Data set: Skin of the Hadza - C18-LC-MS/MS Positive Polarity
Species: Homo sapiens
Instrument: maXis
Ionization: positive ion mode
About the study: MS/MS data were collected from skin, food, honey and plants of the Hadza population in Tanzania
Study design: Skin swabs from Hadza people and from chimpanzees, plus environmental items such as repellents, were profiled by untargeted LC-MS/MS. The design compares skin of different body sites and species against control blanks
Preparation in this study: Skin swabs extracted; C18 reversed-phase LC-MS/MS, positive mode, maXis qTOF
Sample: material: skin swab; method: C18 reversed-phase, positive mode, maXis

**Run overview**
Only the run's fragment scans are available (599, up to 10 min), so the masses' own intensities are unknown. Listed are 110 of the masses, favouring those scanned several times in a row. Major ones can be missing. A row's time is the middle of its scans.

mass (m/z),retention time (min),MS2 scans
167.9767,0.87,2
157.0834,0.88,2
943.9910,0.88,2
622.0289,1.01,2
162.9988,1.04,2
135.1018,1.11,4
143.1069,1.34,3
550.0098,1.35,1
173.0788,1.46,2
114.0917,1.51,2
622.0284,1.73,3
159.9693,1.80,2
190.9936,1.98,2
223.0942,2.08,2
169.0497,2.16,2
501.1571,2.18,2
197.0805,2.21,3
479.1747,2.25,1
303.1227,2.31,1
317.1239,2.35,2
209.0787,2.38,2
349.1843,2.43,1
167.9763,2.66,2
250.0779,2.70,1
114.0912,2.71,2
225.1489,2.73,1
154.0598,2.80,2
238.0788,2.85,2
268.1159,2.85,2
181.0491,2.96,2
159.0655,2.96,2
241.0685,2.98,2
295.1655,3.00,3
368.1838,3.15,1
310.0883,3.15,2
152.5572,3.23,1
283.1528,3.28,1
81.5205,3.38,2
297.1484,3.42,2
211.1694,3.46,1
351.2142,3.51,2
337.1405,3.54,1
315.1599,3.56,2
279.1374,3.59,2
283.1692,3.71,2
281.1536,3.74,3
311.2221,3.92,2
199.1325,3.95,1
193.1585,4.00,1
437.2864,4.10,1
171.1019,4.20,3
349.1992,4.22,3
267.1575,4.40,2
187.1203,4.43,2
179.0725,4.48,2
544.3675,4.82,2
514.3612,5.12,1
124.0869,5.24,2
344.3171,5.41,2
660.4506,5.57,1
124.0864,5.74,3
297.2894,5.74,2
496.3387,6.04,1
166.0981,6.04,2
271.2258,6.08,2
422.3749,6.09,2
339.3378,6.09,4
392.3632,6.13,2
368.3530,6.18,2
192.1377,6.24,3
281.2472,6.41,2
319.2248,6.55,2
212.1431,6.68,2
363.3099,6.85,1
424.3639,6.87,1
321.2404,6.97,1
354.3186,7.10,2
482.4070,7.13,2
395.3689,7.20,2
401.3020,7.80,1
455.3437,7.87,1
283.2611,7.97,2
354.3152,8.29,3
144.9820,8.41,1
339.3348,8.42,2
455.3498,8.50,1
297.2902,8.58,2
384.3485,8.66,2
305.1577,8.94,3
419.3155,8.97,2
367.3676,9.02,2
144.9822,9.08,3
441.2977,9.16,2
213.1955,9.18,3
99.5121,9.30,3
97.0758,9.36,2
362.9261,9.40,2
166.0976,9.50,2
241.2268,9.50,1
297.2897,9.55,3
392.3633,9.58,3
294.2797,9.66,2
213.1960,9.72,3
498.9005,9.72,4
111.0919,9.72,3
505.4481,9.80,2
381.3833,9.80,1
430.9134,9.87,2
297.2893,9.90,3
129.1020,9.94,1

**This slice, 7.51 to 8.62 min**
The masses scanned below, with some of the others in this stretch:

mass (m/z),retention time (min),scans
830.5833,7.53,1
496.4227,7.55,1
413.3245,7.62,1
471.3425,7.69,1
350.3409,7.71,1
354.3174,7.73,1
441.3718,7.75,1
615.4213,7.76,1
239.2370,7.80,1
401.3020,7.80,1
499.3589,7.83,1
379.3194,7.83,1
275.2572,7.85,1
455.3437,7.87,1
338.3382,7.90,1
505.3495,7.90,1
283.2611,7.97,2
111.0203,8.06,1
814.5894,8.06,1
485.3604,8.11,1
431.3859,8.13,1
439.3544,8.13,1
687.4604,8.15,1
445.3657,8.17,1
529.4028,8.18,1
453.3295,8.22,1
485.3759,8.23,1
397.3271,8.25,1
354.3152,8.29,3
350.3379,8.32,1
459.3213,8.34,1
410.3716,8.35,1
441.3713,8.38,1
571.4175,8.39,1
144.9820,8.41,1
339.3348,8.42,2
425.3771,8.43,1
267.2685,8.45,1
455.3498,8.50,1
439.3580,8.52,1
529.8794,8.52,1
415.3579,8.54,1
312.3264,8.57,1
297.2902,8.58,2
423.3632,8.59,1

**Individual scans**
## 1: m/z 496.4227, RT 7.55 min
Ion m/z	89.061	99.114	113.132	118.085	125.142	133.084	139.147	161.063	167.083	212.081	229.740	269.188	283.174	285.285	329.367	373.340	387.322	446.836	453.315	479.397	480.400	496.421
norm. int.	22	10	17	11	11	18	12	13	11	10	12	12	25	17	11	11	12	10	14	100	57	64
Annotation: Tentative composition C26H58NO7+.

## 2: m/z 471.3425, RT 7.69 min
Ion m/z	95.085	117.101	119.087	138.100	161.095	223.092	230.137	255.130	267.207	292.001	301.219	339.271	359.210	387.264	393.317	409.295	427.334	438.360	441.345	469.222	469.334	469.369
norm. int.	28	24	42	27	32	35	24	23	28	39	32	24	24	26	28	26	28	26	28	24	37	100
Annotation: Small ions: 119.087 C9H11+, 117.101 C5H13N2O+.

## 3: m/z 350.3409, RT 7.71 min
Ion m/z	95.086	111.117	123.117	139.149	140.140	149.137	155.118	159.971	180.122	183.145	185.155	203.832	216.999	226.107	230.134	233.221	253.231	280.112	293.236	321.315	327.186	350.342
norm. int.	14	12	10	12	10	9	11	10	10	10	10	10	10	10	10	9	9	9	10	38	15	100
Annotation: Small ions: 139.149 C10H19+, 111.117 C8H15+, 95.086 C7H11+.

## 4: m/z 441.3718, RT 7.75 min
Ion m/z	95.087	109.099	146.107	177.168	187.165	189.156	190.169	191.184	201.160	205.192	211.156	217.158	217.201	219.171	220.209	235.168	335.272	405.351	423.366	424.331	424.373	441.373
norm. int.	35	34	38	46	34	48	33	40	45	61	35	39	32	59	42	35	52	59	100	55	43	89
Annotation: Tentative composition C30H49O2+. Some main peaks are unassigned, so the spectrum may be mixed.

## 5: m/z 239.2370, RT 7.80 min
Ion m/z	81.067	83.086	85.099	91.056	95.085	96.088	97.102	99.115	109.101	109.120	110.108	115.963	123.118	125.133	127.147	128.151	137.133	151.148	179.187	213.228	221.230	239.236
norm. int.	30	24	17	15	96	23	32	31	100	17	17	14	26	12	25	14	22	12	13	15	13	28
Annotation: Ion formula C16H31O+; adduct and structure open.

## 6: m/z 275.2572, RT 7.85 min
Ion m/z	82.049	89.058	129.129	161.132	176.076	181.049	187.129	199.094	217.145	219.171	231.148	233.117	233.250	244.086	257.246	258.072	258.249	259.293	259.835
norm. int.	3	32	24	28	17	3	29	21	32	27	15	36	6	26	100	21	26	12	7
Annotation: Neutral losses: H2O to 257.246.

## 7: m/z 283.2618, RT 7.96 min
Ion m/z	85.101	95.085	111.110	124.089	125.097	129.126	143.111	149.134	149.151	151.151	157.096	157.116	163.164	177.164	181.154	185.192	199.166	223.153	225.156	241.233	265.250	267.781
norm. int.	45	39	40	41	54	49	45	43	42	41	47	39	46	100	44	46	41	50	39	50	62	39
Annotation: Ion formula C18H35O2+; adduct and structure open. A better scan would help confirm this.

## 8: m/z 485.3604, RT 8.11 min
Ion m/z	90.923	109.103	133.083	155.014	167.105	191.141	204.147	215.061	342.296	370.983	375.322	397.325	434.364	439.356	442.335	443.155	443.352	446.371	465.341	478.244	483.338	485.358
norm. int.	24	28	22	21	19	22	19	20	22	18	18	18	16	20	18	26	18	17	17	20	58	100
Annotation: Neutral losses: C2H2O to 443.352, CH2O2 to 439.356. Small ions: 109.103 C8H13+.

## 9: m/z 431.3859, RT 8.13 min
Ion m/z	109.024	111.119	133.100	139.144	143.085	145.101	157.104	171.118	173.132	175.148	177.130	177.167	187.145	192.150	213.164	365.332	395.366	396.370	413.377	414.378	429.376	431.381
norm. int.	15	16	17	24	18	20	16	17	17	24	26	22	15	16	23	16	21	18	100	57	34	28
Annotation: Tentative composition C29H51O2+. A better scan would help confirm this.

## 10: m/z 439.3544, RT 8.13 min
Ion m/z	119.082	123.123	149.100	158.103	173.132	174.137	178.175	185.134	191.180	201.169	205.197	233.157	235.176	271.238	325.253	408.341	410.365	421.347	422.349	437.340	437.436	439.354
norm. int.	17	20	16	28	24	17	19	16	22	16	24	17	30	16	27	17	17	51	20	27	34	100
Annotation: Unknown.

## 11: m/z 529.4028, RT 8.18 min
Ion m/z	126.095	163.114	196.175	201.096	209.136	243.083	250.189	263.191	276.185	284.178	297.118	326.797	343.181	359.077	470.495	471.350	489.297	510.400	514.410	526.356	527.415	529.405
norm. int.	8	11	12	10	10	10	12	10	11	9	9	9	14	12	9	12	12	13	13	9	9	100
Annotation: Tentatively Rocuronium, C=CC[N+]1(C2CC3C4CCC5CC(O)C(N6CCOCC6)CC5(C)C4CCC3(C)C2OC(C)=O)CCCC1 or a related isomer (C32H53N2O4, [M]+).

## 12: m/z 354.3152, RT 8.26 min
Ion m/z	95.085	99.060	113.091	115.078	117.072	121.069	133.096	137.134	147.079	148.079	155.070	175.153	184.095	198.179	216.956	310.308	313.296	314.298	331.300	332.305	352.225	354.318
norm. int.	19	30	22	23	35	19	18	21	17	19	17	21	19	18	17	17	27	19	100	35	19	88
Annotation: Small ions: 137.134 C10H17+, 133.096 C5H13N2O2+.

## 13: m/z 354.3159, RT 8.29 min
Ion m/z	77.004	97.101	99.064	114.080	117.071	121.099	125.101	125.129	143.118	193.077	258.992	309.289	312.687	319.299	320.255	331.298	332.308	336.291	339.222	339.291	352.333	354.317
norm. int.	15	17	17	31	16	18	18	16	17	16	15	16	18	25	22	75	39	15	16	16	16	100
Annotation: Small ions: 117.071 C9H9+, 97.101 C7H13+.

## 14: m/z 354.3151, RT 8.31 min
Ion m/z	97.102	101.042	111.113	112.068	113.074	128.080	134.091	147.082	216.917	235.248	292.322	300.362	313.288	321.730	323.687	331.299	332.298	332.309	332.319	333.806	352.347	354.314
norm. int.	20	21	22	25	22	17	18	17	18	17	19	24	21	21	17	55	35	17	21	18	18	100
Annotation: Small ions: 97.102 C7H13+.

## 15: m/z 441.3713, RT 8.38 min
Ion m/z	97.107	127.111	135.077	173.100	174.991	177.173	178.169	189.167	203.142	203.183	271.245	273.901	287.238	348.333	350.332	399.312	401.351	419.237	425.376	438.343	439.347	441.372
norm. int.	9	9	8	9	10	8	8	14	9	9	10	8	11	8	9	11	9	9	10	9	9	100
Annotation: Tentative composition C30H49O2+. This spectrum alone may not be enough to confirm it.

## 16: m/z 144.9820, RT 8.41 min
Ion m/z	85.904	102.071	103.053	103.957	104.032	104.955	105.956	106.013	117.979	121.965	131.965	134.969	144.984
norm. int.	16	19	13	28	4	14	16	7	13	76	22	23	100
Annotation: Probably not a sample metabolite as such: iron adduct ion, FeC3H7NO2+.

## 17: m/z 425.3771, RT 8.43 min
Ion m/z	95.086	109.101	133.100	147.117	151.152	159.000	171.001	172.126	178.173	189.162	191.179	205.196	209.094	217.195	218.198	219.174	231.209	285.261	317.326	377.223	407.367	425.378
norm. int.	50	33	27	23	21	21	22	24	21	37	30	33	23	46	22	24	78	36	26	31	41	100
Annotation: Tentative composition C30H49O+.

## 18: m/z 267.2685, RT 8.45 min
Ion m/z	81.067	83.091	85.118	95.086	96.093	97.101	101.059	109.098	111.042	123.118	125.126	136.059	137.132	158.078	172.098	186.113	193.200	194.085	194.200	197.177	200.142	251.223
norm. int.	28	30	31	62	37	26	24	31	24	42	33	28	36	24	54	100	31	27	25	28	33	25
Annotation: Tentative composition C18H35O+. Some main peaks are unassigned, so the spectrum may be mixed.

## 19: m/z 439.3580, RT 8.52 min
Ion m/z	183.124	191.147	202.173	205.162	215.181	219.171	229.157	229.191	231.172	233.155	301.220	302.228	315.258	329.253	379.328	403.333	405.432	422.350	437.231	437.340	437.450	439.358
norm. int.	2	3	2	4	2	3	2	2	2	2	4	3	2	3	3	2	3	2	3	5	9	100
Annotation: Tentative composition C30H47O2+.

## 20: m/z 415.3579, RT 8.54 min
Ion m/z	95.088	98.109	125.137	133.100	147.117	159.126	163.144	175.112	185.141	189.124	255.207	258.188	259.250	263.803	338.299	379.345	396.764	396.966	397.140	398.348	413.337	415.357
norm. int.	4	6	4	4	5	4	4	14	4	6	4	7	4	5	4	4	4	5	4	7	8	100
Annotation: Tentative composition C28H47O2+.

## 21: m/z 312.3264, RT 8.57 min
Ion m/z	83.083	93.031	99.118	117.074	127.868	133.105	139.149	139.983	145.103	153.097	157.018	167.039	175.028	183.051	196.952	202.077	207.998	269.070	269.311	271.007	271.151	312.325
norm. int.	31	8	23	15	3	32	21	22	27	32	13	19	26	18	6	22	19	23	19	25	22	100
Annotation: Small ions: 139.149 C10H19+, 99.118 C7H15+.

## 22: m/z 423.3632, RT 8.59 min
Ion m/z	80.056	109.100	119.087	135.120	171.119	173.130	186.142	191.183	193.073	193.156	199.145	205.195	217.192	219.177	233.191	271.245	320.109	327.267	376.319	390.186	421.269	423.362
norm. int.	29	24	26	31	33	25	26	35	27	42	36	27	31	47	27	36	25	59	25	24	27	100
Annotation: Tentative composition C30H47O+. Some main peaks are unassigned, so the spectrum may be mixed.

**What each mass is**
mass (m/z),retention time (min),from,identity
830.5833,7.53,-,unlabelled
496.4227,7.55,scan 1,tentatively C26H58NO7+
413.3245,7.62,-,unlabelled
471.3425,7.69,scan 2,unlabelled
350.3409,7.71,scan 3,unlabelled
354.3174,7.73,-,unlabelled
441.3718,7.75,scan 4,tentatively C30H49O2+ (the spectrum may be mixed)
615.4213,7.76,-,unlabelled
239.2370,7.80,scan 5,probably C16H31O+
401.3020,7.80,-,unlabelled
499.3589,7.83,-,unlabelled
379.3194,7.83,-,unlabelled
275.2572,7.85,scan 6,unlabelled
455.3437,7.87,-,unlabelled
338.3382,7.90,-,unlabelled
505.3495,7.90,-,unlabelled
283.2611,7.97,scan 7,probably C18H35O2+
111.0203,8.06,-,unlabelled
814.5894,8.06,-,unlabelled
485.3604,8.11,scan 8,unlabelled
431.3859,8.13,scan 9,tentatively C29H51O2+
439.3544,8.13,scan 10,unlabelled
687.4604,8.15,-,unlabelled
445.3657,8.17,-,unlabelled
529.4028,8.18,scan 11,"tentatively Rocuronium or an isomer, C32H53N2O4 [M]+"
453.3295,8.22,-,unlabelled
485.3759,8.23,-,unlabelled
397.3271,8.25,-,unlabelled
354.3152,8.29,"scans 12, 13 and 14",unlabelled
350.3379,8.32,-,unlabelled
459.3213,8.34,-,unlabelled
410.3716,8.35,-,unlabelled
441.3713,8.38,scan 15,tentatively C30H49O2+
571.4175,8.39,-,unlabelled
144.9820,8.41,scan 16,probably an iron adduct ion
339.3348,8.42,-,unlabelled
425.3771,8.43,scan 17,tentatively C30H49O+
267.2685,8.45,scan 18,tentatively C18H35O+ (the spectrum may be mixed)
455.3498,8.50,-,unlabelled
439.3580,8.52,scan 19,tentatively C30H47O2+
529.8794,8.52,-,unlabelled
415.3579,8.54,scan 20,tentatively C28H47O2+
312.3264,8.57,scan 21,unlabelled
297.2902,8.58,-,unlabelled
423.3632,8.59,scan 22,tentatively C30H47O+ (the spectrum may be mixed)